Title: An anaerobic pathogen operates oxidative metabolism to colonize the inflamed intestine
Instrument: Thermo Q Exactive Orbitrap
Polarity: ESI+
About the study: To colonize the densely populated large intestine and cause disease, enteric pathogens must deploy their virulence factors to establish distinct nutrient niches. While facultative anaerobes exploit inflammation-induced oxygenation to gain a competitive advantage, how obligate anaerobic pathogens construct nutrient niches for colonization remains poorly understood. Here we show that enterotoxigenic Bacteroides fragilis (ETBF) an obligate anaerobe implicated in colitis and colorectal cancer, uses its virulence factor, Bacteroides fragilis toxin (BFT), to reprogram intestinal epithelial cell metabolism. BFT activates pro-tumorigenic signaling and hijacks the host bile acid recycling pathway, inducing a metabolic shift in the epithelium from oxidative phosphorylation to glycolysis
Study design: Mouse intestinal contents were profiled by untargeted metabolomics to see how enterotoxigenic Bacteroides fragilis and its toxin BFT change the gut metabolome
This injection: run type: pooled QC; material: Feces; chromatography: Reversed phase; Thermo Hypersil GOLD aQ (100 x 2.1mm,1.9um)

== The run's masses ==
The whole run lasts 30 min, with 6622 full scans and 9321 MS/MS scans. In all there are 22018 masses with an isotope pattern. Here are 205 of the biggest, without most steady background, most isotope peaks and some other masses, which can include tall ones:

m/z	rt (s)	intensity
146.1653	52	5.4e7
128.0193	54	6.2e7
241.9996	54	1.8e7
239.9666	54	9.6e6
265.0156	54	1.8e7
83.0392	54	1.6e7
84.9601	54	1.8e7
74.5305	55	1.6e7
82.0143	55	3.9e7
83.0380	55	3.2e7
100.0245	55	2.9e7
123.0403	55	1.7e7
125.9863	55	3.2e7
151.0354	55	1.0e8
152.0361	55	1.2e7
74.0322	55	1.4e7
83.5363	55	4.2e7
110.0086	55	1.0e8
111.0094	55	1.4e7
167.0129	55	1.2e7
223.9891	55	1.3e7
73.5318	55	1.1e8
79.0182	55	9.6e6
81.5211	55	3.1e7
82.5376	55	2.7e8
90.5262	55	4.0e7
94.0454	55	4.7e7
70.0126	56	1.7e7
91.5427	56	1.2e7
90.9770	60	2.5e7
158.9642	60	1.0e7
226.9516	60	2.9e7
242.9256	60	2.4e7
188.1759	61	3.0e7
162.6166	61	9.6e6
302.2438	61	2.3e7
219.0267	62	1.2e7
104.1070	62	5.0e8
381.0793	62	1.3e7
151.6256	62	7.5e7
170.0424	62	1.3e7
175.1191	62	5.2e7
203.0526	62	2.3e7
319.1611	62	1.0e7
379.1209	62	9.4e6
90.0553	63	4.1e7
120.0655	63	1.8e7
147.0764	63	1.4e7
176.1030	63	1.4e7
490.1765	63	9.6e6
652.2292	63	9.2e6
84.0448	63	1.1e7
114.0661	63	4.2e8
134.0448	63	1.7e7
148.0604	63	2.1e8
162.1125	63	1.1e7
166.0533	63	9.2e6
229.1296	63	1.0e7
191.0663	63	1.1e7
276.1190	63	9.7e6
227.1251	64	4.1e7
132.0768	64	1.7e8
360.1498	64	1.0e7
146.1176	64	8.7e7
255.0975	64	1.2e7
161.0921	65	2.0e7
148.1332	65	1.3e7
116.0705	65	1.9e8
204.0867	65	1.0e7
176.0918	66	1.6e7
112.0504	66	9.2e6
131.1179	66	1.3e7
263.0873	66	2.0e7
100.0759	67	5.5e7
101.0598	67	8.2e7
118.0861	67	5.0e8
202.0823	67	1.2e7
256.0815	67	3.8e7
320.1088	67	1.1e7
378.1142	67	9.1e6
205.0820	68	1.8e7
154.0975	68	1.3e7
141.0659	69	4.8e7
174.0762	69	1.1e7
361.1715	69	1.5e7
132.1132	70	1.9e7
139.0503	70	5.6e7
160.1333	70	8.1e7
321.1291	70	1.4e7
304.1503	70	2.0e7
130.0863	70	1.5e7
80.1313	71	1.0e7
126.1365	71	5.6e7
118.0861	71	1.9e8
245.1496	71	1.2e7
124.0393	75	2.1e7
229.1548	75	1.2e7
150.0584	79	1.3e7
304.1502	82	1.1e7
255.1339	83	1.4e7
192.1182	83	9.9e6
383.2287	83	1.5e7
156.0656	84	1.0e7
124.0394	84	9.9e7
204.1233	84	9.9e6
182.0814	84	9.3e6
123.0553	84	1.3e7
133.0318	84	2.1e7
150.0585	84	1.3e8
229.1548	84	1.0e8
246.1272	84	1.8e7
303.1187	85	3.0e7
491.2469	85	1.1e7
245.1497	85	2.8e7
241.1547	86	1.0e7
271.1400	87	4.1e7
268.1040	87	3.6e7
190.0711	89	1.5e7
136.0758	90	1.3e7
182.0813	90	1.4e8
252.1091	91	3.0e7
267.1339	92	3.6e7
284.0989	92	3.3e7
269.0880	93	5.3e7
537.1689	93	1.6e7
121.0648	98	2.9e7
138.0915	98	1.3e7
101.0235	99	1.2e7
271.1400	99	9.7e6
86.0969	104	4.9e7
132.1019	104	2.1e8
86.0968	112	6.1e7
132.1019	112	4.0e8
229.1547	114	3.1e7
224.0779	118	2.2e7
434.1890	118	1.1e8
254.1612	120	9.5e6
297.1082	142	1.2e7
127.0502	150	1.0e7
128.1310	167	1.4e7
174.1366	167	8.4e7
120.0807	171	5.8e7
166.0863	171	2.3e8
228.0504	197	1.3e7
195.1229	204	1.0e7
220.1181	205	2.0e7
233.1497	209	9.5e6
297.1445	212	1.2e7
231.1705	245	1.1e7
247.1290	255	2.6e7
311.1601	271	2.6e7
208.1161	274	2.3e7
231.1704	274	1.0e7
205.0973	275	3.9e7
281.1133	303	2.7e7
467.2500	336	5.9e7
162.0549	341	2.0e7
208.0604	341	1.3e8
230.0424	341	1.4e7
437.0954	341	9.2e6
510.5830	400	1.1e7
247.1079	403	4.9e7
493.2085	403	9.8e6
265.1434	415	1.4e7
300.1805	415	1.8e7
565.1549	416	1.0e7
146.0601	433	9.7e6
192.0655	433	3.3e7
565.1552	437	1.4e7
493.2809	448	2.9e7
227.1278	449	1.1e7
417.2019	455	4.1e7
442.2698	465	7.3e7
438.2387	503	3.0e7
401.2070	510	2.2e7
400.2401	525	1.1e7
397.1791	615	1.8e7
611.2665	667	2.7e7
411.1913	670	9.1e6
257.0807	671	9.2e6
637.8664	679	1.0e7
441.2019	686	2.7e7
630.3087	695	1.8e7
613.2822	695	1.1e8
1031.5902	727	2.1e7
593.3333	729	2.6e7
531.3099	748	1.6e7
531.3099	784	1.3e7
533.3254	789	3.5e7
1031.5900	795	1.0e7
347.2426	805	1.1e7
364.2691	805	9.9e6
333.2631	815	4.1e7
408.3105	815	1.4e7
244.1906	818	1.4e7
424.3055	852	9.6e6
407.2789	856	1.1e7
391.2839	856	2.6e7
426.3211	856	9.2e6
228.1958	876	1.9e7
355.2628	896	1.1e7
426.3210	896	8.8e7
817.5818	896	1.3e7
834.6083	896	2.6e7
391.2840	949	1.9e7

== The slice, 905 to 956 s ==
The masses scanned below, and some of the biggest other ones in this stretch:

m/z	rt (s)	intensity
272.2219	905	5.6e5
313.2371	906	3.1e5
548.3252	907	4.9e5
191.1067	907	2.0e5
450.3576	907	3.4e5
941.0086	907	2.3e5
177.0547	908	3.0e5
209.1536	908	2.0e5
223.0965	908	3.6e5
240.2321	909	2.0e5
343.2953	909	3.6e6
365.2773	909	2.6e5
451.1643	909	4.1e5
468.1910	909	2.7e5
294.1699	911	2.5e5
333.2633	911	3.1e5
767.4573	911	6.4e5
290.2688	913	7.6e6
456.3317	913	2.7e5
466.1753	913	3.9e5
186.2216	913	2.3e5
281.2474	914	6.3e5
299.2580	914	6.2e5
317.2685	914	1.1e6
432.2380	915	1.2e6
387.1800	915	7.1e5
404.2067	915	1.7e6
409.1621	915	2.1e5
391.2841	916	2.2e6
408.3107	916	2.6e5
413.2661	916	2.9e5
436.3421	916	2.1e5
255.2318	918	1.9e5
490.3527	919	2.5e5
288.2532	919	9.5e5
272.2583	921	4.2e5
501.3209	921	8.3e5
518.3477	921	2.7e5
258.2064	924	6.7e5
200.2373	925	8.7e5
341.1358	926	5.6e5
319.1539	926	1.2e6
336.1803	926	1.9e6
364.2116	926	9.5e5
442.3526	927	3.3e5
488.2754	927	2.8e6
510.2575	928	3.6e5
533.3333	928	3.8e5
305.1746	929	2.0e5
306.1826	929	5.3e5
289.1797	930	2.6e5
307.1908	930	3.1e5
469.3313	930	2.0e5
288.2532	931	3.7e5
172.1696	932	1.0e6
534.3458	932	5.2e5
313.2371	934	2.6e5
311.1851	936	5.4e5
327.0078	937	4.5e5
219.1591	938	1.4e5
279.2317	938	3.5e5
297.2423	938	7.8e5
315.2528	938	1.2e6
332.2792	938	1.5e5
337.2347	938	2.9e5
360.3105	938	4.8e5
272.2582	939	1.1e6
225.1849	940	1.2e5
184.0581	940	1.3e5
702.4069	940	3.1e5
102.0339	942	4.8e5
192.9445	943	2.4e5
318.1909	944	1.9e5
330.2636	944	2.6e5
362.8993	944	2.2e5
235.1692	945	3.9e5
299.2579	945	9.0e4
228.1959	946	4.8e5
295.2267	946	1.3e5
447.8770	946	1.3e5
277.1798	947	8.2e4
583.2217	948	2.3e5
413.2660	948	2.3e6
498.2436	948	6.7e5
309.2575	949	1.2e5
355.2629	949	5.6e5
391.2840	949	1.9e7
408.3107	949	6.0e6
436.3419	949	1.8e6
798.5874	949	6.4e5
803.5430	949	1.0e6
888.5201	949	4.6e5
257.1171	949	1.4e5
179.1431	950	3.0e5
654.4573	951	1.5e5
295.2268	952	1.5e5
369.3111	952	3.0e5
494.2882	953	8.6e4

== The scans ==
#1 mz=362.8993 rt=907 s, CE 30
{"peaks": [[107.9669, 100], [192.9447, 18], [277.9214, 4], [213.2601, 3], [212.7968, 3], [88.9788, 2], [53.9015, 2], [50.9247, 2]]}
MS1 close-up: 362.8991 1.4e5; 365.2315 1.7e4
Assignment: Probably not a sample metabolite as such: salt cluster ion, N4O12Na5+.

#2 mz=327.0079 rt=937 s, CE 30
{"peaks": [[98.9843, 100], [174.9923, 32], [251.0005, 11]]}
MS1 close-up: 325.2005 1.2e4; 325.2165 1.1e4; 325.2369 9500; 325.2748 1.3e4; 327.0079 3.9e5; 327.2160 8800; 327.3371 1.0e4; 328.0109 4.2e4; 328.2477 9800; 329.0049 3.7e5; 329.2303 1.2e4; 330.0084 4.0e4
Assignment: Tentative composition C9H19Cl3O4P+.

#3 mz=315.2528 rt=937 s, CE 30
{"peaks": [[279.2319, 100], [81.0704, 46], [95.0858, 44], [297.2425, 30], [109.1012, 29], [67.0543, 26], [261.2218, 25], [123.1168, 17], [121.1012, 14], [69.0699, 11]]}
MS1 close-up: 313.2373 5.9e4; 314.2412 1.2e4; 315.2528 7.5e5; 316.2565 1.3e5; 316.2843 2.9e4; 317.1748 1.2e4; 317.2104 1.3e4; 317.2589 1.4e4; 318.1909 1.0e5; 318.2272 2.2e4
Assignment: The ion is C18H35O4+.
Assigned peaks: 67.0543 C5H7+; 69.0699 C5H9+; 81.0704 C6H9+; 95.0858 C7H11+; 109.1012 C8H13+; 121.1012 C9H13+; 123.1168 C9H15+; 261.2218 C18H29O+ (loss of 3 H2O); 279.2319 C18H31O2+ (loss of 2 H2O); 297.2425 C18H33O3+ (loss of H2O)

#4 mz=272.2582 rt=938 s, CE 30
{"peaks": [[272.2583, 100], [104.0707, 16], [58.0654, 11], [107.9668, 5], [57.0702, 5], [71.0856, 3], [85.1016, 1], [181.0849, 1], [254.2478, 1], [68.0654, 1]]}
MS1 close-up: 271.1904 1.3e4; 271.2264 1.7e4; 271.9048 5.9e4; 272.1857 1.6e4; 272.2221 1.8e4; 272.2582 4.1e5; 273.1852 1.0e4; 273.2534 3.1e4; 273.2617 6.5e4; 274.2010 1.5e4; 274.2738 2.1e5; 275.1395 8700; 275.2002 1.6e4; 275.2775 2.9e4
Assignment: [M+H]+ of C16H33NO2; probably 2-(Dodecyldimethylammonio)acetate, CCCCCCCCCCCC[N+](C)(C)CC(=O)[O-] or a near isomer. Class: Carboxylic acids and derivatives.
Assigned peaks: 57.0702 C4H9+; 58.0654 C3H8N+; 71.0856 C5H11+; 85.1016 C6H13+; 104.0707 C4H10NO2+; 254.2478 C16H32NO+ (loss of H2O); 272.2583 C16H34NO2+ (precursor)

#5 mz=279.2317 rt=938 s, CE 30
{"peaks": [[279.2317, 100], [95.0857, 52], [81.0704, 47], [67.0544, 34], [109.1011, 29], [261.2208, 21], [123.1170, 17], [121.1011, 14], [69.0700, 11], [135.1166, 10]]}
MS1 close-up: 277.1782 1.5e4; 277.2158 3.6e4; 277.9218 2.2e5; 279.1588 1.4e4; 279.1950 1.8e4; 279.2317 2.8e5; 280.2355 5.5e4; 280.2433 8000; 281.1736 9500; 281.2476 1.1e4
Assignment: Elutes with scan 3, and the two masses fit one molecule, C18H34O4, as [M+H]+ there and [M+H-2H2O]+ here. So this ion is probably C18H31O2+.
Assigned peaks: 67.0544 C5H7+; 69.0700 C5H9+; 81.0704 C6H9+; 95.0857 C7H11+; 109.1011 C8H13+; 121.1011 C9H13+; 123.1170 C9H15+; 135.1166 C10H15+; 261.2208 C18H29O+ (loss of H2O); 279.2317 C18H31O2+ (precursor)

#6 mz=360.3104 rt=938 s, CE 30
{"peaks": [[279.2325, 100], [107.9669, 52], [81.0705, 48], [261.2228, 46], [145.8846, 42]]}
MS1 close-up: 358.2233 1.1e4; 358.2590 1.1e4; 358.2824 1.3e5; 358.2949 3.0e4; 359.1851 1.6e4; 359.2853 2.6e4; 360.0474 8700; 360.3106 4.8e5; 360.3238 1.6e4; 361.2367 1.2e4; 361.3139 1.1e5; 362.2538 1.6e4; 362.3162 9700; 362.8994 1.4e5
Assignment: Tentative composition C20H42NO4+.
Assigned peaks: 81.0705 C6H9+; 279.2325 C18H31O2+

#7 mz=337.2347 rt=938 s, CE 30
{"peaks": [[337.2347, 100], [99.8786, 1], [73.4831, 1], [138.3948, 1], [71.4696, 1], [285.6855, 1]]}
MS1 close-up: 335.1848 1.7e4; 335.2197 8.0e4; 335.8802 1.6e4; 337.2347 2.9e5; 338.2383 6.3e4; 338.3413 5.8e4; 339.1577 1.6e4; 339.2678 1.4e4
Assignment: Appears at about the same time as scan 3, and the two masses fit one molecule, C18H34O4, as [M+H]+ there and [M+Na]+ here. The ion is then C18H34NaO4+.

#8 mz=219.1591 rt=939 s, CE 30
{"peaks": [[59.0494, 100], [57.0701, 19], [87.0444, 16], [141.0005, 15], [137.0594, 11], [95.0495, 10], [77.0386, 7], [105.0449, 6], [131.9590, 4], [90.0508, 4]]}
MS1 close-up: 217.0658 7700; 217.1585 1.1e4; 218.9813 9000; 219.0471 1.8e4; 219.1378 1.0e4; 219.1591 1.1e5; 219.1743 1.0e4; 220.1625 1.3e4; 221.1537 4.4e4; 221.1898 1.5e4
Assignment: C11H23O4+; most likely C11H22O4 as [M+H]+. No structure assigned.
Assigned peaks: 57.0701 C4H9+; 59.0494 C3H7O+; 77.0386 C6H5+; 87.0444 C4H7O2+; 95.0495 C6H7O+

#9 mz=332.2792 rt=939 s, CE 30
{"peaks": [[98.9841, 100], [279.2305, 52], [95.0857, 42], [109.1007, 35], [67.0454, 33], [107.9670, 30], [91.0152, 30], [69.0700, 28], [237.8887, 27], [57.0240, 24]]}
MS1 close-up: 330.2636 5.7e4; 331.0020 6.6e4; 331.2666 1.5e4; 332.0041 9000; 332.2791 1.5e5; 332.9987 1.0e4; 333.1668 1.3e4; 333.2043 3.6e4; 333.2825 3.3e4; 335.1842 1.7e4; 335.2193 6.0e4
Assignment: The ion is C18H38NO4+. This ion alone may not settle the call. Much of the strong signal is not assigned to this ion.

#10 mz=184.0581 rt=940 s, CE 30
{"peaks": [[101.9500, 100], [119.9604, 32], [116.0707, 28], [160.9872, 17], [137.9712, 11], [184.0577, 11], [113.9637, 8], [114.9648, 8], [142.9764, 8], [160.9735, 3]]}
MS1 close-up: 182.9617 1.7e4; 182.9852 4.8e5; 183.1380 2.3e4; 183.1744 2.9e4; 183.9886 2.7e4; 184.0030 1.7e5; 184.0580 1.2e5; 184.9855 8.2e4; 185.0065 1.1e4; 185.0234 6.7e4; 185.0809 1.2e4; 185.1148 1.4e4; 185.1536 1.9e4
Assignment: Reads as inorganic or metal-containing ion. The spectrum may be mixed.

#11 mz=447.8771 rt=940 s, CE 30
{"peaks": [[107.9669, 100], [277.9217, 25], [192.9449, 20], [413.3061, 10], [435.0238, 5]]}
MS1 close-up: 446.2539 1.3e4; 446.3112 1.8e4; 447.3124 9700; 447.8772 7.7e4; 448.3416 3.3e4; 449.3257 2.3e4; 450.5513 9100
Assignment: Probably not a sample metabolite as such: salt cluster ion, N5O15Na6+.

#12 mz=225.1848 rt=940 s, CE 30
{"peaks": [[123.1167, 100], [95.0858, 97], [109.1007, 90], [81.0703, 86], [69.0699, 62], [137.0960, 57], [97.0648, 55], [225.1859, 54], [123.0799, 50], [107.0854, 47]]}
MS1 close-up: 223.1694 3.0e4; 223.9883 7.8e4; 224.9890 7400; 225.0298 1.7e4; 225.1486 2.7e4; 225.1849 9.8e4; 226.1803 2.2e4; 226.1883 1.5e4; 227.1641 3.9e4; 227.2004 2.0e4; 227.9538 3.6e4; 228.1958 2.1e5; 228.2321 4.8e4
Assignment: The ion is C14H25O2+.
Assigned peaks: 69.0699 C5H9+; 81.0703 C6H9+; 95.0858 C7H11+; 97.0648 C6H9O+; 107.0854 C8H11+; 109.1007 C8H13+; 123.0799 C8H11O+; 123.1167 C9H15+; 137.0960 C9H13O+ (loss of C5H12O); 225.1859 C14H25O2+ (precursor)

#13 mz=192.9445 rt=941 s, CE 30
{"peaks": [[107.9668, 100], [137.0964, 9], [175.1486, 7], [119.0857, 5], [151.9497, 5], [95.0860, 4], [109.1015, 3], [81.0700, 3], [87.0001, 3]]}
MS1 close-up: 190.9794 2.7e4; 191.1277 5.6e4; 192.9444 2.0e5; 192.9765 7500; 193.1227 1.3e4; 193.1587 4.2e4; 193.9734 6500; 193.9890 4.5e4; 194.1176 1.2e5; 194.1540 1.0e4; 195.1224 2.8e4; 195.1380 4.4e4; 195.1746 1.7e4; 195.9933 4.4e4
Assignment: No annotation.

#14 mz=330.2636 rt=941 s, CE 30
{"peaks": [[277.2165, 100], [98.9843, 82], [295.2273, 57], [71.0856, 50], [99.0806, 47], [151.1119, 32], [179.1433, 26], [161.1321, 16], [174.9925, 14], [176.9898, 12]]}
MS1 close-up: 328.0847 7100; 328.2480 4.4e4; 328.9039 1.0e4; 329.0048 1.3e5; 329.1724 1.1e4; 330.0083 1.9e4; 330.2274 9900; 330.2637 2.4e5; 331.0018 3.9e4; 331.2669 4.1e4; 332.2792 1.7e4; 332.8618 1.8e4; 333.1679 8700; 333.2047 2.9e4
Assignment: C18H36NO4+; most likely C18H32O4 as [M+NH4]+. No structure assigned.
Assigned peaks: 71.0856 C5H11+; 99.0806 C6H11O+; 151.1119 C10H15O+; 161.1321 C12H17+; 179.1433 C12H19O+; 277.2165 C18H29O2+ (loss of 2 H2O + NH3); 295.2273 C18H31O3+ (loss of H2O + NH3)

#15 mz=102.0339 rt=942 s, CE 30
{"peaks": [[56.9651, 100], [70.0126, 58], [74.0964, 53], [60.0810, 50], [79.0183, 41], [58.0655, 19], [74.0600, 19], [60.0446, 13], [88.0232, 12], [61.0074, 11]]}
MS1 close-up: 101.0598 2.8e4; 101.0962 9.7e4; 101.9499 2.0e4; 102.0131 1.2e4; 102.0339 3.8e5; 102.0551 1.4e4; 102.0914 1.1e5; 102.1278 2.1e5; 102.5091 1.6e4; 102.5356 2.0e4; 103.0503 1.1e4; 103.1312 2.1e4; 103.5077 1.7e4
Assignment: No confident match or formula. The spectrum may be mixed.

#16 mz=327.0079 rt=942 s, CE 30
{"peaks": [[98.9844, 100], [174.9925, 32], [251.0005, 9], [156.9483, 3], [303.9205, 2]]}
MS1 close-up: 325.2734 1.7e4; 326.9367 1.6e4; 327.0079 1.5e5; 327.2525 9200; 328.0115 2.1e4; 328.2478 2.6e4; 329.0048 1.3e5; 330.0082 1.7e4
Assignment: Tentative composition C9H19Cl3O4P+.

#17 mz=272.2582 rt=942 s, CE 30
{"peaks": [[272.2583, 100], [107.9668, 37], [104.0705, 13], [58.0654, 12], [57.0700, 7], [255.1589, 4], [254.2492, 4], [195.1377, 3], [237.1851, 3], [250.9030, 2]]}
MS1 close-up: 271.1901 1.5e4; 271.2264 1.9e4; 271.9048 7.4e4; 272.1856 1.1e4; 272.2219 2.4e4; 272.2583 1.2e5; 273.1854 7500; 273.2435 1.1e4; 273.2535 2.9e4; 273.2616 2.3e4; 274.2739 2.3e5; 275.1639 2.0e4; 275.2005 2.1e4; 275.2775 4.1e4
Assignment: C16H34NO2+; most likely C16H33NO2 as [M+H]+. No structure assigned.

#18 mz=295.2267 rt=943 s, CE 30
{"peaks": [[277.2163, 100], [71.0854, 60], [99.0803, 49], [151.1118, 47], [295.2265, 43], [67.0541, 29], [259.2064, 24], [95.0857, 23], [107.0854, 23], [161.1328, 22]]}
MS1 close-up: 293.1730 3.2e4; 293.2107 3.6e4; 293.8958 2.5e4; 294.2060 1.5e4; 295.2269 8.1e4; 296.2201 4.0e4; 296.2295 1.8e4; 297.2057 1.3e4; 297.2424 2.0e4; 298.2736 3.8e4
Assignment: The ion is C18H31O3+.
Assigned peaks: 67.0541 C5H7+; 71.0854 C5H11+; 95.0857 C7H11+; 99.0803 C6H11O+; 107.0854 C8H11+; 151.1118 C10H15O+; 161.1328 C12H17+; 259.2064 C18H27O+ (loss of 2 H2O); 277.2163 C18H29O2+ (loss of H2O); 295.2265 C18H31O3+ (precursor)

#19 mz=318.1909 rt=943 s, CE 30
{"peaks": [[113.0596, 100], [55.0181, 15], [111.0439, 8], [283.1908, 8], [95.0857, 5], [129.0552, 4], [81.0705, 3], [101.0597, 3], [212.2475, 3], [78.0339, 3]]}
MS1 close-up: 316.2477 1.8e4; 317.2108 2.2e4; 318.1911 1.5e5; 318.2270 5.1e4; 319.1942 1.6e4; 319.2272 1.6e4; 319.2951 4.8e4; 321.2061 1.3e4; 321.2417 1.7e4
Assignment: The ion is C15H28NO6+.
Assigned peaks: 55.0181 C3H3O+; 95.0857 C7H11+; 111.0439 C6H7O2+; 113.0596 C6H9O2+

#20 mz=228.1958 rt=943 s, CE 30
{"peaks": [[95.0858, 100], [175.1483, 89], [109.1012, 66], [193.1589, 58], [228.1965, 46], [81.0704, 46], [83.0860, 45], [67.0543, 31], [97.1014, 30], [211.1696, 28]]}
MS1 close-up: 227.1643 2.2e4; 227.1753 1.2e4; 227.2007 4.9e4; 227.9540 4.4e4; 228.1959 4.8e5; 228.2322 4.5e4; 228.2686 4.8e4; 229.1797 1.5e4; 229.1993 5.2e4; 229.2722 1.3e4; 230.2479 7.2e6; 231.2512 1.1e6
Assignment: The ion is C13H26NO2+.
Assigned peaks: 67.0543 C5H7+; 81.0704 C6H9+; 83.0860 C6H11+; 95.0858 C7H11+; 97.1014 C7H13+; 109.1012 C8H13+; 175.1483 C13H19+ (loss of 2 H2O + NH3); 193.1589 C13H21O+ (loss of H2O + NH3); 211.1696 C13H23O2+ (loss of NH3); 228.1965 C13H26NO2+ (precursor)

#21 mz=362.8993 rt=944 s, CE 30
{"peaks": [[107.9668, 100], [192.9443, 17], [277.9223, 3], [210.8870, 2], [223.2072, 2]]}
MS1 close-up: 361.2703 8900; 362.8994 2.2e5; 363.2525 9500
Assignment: Probably not a sample metabolite as such: salt cluster ion, N4O12Na5+.

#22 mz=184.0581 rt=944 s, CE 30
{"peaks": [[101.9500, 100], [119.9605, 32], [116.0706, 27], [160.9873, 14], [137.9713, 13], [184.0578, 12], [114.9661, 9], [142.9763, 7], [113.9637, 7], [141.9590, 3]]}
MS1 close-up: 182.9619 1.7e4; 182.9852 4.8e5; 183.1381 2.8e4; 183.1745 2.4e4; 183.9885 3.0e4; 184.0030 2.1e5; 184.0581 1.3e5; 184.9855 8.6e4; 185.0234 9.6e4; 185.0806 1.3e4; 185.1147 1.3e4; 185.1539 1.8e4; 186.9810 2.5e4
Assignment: Reads as inorganic or metal-containing ion. The spectrum may be mixed.

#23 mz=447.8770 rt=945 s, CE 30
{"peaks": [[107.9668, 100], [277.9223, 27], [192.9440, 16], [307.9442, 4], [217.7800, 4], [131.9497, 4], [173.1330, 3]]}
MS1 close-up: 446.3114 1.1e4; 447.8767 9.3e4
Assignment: Probably not a sample metabolite as such: salt cluster ion, N5O15Na6+.

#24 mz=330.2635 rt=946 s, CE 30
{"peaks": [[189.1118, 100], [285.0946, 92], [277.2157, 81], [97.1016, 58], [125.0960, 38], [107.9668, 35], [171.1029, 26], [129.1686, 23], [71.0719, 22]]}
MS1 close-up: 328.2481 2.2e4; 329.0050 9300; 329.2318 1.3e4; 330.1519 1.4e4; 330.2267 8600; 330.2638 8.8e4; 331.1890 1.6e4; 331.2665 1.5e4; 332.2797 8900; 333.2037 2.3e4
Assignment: Tentative composition C18H36NO4+.
Assigned peaks: 97.1016 C7H13+; 125.0960 C8H13O+; 189.1118 C9H17O4+; 277.2157 C18H29O2+ (loss of 2 H2O + NH3)
Candidates for C18H32O4 [M+NH4]+, with the chance of each: 9-[(Z)-non-2-enoxy]-9-oxononanoic acid, CCCCCCC=CCOC(=O)CCCCCCCC(=O)O: 32%; other: 68%

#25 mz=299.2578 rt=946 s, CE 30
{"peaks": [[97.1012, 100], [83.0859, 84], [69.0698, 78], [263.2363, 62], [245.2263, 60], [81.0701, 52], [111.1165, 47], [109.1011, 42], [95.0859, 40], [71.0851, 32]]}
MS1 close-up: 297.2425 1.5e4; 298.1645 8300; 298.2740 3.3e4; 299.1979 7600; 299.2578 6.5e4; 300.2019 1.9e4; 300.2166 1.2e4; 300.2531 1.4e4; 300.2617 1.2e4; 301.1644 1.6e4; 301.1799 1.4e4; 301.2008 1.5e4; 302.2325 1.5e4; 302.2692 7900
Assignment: The ion is C18H35O3+.
Assigned peaks: 69.0698 C5H9+; 71.0851 C5H11+; 81.0701 C6H9+; 83.0859 C6H11+; 95.0859 C7H11+; 97.1012 C7H13+; 109.1011 C8H13+; 111.1165 C8H15+; 245.2263 C18H29+ (loss of 3 H2O); 263.2363 C18H31O+ (loss of 2 H2O)

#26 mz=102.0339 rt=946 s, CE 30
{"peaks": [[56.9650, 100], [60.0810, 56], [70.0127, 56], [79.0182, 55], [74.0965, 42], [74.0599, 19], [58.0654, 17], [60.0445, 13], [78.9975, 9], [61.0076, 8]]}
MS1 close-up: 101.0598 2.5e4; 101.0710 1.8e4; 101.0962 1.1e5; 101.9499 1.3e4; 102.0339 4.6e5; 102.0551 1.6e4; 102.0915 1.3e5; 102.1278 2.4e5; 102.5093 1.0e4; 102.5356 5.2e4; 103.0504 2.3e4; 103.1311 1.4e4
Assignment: Not annotated. The spectrum may be mixed.

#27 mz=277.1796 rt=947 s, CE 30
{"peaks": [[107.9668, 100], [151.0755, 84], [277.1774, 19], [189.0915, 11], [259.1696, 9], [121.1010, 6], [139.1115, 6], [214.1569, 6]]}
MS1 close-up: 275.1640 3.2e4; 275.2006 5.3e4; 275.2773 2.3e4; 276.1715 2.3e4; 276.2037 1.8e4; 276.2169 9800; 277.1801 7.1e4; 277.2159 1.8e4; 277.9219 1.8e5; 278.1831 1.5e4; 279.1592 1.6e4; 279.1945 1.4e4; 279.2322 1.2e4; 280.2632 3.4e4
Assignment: Small ions: 151.0755 C9H11O2+, 139.1115 C9H15O+, 121.1010 C9H13+.

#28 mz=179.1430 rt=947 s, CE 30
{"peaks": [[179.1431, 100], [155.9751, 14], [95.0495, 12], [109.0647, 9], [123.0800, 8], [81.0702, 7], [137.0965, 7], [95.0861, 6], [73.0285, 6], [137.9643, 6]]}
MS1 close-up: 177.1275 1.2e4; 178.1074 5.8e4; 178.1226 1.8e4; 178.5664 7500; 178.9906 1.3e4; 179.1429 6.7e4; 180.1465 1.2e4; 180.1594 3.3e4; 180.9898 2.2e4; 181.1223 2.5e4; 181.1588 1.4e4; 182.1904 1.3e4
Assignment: C12H19O+; most likely C12H18O as [M+H]+. No structure assigned.
Assigned peaks: 81.0702 C6H9+ (loss of C6H10O); 95.0495 C6H7O+ (loss of C6H12); 95.0861 C7H11+ (loss of C5H8O); 109.0647 C7H9O+ (loss of C5H10); 123.0800 C8H11O+ (loss of C4H8); 137.0965 C9H13O+ (loss of C3H6); 179.1431 C12H19O+ (precursor)

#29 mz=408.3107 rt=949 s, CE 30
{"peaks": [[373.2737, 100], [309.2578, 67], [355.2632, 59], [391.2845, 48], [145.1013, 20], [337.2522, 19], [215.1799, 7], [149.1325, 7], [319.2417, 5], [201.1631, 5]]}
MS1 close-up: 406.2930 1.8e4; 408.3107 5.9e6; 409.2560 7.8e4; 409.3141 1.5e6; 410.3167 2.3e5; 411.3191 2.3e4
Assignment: [M+NH4]+ of C24H38O4. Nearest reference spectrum 12-Ketolithocholic acid, CC(CCC(=O)O)C1CCC2C3CCC4CC(O)CCC4(C)C3CC(=O)C12C; the fit is partial, so an isomer is as likely.
Assigned peaks: 309.2578 C23H33+; 337.2522 C24H33O+; 355.2632 C24H35O2+ (loss of 2 H2O + NH3); 373.2737 C24H37O3+ (loss of H2O + NH3); 391.2845 C24H39O4+ (loss of NH3)

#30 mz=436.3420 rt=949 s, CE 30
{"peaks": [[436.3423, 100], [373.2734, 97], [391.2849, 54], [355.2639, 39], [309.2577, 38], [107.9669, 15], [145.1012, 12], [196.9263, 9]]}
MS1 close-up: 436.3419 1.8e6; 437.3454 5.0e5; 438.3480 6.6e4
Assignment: The ion is C26H46NO4+. Class: Steroids and steroid derivatives.
Assigned peaks: 145.1012 C11H13+; 309.2577 C23H33+; 355.2639 C24H35O2+; 373.2734 C24H37O3+; 391.2849 C24H39O4+ (loss of C2H7N); 436.3423 C26H46NO4+ (precursor)

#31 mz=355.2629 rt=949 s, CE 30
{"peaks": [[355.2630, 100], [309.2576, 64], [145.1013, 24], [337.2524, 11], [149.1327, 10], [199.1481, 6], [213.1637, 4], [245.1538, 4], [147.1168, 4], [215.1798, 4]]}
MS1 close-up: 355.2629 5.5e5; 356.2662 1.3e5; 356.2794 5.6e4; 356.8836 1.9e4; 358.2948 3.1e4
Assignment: Appears at about the same time as scan 29, and the two masses fit one molecule, C24H38O4, as [M+NH4]+ there and [M+H-2H2O]+ here. That would make the ion C24H35O2+.
Assigned peaks: 145.1013 C11H13+; 147.1168 C11H15+; 149.1327 C11H17+; 199.1481 C15H19+; 213.1637 C16H21+; 215.1798 C16H23+; 245.1538 C16H21O2+; 309.2576 C23H33+ (loss of CH2O2); 337.2524 C24H33O+ (loss of H2O); 355.2630 C24H35O2+ (precursor)

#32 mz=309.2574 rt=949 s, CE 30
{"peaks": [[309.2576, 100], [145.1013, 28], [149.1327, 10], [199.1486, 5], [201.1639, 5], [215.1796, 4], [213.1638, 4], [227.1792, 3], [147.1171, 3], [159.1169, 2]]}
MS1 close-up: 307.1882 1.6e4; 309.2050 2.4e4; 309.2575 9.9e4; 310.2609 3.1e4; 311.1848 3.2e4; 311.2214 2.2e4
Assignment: Appears at about the same time as scan 29, which has this ion among its fragments, so it may be a piece formed before the scan. Without that clue: Tentative composition C23H33+. This spectrum alone may not be enough to confirm it.
Assigned peaks: 145.1013 C11H13+; 147.1171 C11H15+; 149.1327 C11H17+; 159.1169 C12H15+; 199.1486 C15H19+; 201.1639 C15H21+; 213.1638 C16H21+ (loss of C7H12); 215.1796 C16H23+ (loss of C7H10); 227.1792 C17H23+ (loss of C6H10); 309.2576 C23H33+ (precursor)

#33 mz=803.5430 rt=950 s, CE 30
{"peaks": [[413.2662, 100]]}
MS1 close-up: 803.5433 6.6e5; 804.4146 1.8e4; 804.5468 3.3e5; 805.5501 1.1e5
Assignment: Comes out with scan 29, and the two masses fit one molecule, C24H38O4, as [M+NH4]+ there and [2M+Na]+ here. The ion is then C48H76NaO8+.
Assigned peaks: 413.2662 C24H38NaO4+

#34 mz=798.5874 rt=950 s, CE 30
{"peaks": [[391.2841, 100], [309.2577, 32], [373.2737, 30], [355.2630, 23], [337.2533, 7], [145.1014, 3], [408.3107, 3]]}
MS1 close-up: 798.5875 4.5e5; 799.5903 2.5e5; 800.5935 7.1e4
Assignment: Appears at about the same time as scan 29, and the two masses fit one molecule, C24H38O4, as [M+NH4]+ there and [2M+NH4]+ here. The ion is then C48H80NO8+.
Assigned peaks: 309.2577 C23H33+; 337.2533 C24H33O+; 355.2630 C24H35O2+; 373.2737 C24H37O3+; 391.2841 C24H39O4+

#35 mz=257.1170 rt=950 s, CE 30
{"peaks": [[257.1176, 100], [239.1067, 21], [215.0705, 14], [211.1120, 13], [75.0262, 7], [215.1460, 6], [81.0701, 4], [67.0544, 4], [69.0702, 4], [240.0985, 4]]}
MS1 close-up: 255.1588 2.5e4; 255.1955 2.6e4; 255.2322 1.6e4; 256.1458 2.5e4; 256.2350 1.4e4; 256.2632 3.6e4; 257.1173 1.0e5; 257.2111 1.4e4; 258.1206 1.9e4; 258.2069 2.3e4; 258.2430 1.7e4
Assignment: The ion is C16H17O3+.
Assigned peaks: 67.0544 C5H7+; 69.0702 C5H9+; 81.0701 C6H9+; 211.1120 C15H15O+ (loss of CH2O2); 215.0705 C13H11O3+ (loss of C3H6); 239.1067 C16H15O2+ (loss of H2O); 257.1176 C16H17O3+ (precursor)

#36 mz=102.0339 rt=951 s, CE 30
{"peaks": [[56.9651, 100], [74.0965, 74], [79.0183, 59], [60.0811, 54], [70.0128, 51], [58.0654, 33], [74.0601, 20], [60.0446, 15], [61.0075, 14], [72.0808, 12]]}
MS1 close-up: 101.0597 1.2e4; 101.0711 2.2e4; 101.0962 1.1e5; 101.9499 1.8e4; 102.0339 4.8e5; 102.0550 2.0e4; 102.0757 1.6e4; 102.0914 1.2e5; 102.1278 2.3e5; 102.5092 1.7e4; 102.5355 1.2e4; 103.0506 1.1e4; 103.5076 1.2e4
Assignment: No annotation.

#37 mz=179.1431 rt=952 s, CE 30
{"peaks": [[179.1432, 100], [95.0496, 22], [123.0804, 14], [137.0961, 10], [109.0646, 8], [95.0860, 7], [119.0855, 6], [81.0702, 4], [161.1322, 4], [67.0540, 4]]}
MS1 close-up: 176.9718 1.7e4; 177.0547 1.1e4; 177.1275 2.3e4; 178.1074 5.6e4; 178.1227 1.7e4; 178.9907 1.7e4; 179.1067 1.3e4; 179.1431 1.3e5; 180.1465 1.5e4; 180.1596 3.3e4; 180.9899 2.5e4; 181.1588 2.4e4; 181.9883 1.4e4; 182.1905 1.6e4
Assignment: The ion is C12H19O+.
Assigned peaks: 67.0540 C5H7+; 81.0702 C6H9+ (loss of C6H10O); 95.0496 C6H7O+ (loss of C6H12); 95.0860 C7H11+ (loss of C5H8O); 109.0646 C7H9O+ (loss of C5H10); 119.0855 C9H11+ (loss of C3H8O); 123.0804 C8H11O+ (loss of C4H8); 137.0961 C9H13O+ (loss of C3H6); 161.1322 C12H17+ (loss of H2O); 179.1432 C12H19O+ (precursor)

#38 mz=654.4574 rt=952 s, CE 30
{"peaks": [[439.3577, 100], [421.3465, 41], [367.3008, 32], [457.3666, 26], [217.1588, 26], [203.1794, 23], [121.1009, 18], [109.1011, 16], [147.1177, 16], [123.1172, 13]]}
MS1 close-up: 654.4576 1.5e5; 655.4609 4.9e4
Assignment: Tentative composition C36H64NO9+.

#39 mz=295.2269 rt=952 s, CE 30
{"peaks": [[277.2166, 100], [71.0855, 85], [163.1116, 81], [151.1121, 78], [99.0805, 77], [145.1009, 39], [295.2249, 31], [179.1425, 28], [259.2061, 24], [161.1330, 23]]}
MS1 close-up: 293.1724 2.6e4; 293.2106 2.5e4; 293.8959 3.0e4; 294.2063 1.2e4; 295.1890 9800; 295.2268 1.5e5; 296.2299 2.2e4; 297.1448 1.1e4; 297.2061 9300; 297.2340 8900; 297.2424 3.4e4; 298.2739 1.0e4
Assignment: A weak lead: FA 18:3;O, C18H30O3, [M+H]+.
Assigned peaks: 71.0855 C5H11+; 99.0805 C6H11O+; 145.1009 C11H13+; 151.1121 C10H15O+; 161.1330 C12H17+; 163.1116 C11H15O+; 179.1425 C12H19O+; 259.2061 C18H27O+ (loss of 2 H2O); 277.2166 C18H29O2+ (loss of H2O); 295.2249 C18H31O3+ (precursor)

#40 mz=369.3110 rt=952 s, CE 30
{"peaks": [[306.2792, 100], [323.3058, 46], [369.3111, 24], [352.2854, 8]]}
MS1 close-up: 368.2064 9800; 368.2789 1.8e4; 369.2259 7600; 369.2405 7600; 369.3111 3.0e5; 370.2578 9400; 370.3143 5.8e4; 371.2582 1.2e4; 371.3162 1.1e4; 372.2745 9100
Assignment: C21H41N2O3+; most likely C21H40N2O3 as [M+H]+. No structure assigned.
Assigned peaks: 306.2792 C20H36NO+ (loss of CH5NO2); 323.3058 C20H39N2O+ (loss of CH2O2); 352.2854 C21H38NO3+ (loss of NH3); 369.3111 C21H41N2O3+ (precursor)

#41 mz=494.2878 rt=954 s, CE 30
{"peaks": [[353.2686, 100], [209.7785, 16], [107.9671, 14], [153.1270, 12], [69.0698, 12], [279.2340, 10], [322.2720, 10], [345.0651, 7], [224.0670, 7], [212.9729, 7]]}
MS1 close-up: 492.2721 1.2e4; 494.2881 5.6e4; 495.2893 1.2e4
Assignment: The ion is C23H45NO8P+. Class: Glycerophospholipids.
Assigned peaks: 69.0698 C5H9+; 153.1270 C10H17O+; 353.2686 C21H37O4+

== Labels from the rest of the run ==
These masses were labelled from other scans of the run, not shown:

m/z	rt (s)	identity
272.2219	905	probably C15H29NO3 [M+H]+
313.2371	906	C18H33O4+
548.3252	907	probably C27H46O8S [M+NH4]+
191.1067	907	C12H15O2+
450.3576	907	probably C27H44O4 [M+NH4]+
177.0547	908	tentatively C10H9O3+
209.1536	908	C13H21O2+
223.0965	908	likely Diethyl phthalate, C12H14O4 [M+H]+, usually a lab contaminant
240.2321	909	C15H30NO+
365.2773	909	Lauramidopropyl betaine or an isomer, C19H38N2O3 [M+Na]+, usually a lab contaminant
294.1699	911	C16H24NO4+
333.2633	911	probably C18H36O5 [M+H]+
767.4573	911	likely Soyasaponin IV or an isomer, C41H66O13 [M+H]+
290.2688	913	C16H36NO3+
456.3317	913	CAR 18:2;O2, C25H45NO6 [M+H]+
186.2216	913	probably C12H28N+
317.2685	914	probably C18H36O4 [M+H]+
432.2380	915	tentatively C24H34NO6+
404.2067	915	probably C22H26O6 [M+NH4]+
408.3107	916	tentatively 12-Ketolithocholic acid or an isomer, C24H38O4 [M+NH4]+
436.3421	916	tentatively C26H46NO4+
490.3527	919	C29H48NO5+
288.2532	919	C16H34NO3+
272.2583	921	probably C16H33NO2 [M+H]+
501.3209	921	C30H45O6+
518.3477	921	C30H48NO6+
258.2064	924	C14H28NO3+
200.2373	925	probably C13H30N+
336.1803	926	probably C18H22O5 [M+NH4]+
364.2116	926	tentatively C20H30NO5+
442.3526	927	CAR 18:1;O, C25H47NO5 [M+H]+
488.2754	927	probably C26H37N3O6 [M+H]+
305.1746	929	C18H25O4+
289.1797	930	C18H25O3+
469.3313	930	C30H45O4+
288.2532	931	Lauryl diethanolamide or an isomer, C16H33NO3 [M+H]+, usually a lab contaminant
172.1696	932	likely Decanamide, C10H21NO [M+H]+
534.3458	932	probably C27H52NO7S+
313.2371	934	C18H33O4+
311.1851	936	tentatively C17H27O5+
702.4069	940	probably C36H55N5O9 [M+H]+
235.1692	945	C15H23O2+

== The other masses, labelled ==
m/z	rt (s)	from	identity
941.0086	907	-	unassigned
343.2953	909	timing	probably [M+H]+ of the molecule that gives 365.2773 (Lauramidopropyl betaine or an isomer), usually a lab contaminant
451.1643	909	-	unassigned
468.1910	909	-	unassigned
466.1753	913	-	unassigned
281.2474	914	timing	probably [M+H-2H2O]+ of the molecule that gives 317.2685 (C18H36O4)
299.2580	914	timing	probably [M+H-H2O]+ of the molecule that gives 317.2685 (C18H36O4)
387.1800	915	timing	probably [M+H]+ of the molecule that gives 404.2067 (C22H26O6)
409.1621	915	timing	probably [M+Na]+ of the molecule that gives 404.2067 (C22H26O6)
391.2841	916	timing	probably [M+H]+ of the molecule that gives 408.3107 (tentatively 12-Ketolithocholic acid or an isomer)
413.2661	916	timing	probably [M+Na]+ of the molecule that gives 408.3107 (tentatively 12-Ketolithocholic acid or an isomer)
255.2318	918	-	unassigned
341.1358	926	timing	probably [M+Na]+ of the molecule that gives 336.1803 (C18H22O5)
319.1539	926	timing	probably [M+H]+ of the molecule that gives 336.1803 (C18H22O5)
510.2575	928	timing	probably [M+Na]+ of the molecule that gives 488.2754 (C26H37N3O6)
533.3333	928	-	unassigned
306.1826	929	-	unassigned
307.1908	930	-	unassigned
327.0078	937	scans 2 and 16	tentatively C9H19Cl3O4P+
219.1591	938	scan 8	probably C11H22O4 [M+H]+
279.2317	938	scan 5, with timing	probably [M+H-2H2O]+ of the molecule that gives 315.2528 (C18H34O4)
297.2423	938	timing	probably [M+H-H2O]+ of the molecule that gives 315.2528 (C18H34O4)
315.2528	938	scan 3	C18H35O4+, which with 337.2347, 297.2423 and 279.2317 fits [M+H]+ of C18H34O4
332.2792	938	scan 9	probably C18H38NO4+ (the spectrum may be mixed)
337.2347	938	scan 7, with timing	probably [M+Na]+ of the molecule that gives 315.2528 (C18H34O4)
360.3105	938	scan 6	tentatively C20H42NO4+
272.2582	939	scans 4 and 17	likely 2-(Dodecyldimethylammonio)acetate or an isomer, C16H33NO2 [M+H]+, usually a lab contaminant
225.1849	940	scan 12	C14H25O2+
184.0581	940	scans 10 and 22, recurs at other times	probably an inorganic or metal-containing ion (perhaps background, or a peak's tail)
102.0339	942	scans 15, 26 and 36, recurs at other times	unassigned (perhaps background, or a peak's tail)
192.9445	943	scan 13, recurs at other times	unassigned (perhaps background, or a peak's tail)
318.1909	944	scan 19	C15H28NO6+
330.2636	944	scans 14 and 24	probably C18H32O4 [M+NH4]+
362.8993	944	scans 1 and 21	probably a salt cluster ion
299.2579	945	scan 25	C18H35O3+
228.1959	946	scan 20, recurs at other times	C13H26NO2+ (perhaps background, or a peak's tail)
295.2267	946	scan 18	C18H31O3+
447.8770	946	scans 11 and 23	probably a salt cluster ion
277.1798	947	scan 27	unassigned
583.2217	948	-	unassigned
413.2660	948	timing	probably [M+Na]+ of the molecule that gives 408.3107 (tentatively 12-Ketolithocholic acid or an isomer)
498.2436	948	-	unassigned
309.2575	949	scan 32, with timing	C23H33+, probably an in-source fragment of the molecule that gives 408.3107 (tentatively 12-Ketolithocholic acid or an isomer)
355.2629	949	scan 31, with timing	probably [M+H-2H2O]+ of the molecule that gives 408.3107 (tentatively 12-Ketolithocholic acid or an isomer)
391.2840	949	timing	probably [M+H]+ of the molecule that gives 408.3107 (tentatively 12-Ketolithocholic acid or an isomer)
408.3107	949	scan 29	tentatively 12-Ketolithocholic acid or an isomer, C24H38O4 [M+NH4]+
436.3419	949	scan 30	C26H46NO4+
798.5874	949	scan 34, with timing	probably [2M+NH4]+ of the molecule that gives 408.3107 (tentatively 12-Ketolithocholic acid or an isomer)
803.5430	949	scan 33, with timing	probably [2M+Na]+ of the molecule that gives 408.3107 (tentatively 12-Ketolithocholic acid or an isomer)
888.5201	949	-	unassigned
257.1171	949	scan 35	C16H17O3+
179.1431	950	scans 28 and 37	probably C12H18O [M+H]+
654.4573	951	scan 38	tentatively C36H64NO9+
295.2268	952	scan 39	tentatively FA 18:3;O, C18H30O3 [M+H]+
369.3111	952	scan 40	probably C21H40N2O3 [M+H]+
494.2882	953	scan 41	C23H45NO8P+

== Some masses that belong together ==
- At 909 s, 2 masses probably come from one molecule, Lauramidopropyl betaine or an isomer (C19H38N2O3), usually a lab contaminant: 365.2773 [M+Na]+ and 343.2953 [M+H]+.
- At 914 s, 3 masses probably come from one molecule, C18H36O4: 317.2685 [M+H]+, 299.2580 [M+H-H2O]+ and 281.2474 [M+H-2H2O]+.
- At 915 s, 3 masses probably come from one molecule, C22H26O6: 404.2067 [M+NH4]+, 387.1800 [M+H]+ and 409.1621 [M+Na]+.
- At 916 s, 3 masses probably come from one molecule, tentatively 12-Ketolithocholic acid or an isomer (C24H38O4): 408.3107 [M+NH4]+, 391.2841 [M+H]+ and 413.2661 [M+Na]+.
- At 926 s, 3 masses probably come from one molecule, C18H22O5: 336.1803 [M+NH4]+, 319.1539 [M+H]+ and 341.1358 [M+Na]+.
- At 927 s, 2 masses probably come from one molecule, C26H37N3O6: 488.2754 [M+H]+ and 510.2575 [M+Na]+.
- At 938 s, 4 masses probably come from one molecule, C18H34O4: 315.2528 [M+H]+, 337.2347 [M+Na]+, 297.2423 [M+H-H2O]+ and 279.2317 [M+H-2H2O]+.
- At 949 s, 7 masses probably come from one molecule, tentatively 12-Ketolithocholic acid or an isomer (C24H38O4): 408.3107 [M+NH4]+, 391.2840 [M+H]+, 413.2660 [M+Na]+, 355.2629 [M+H-2H2O]+, 803.5430 [2M+Na]+, 798.5874 [2M+NH4]+ and 309.2575 fragment.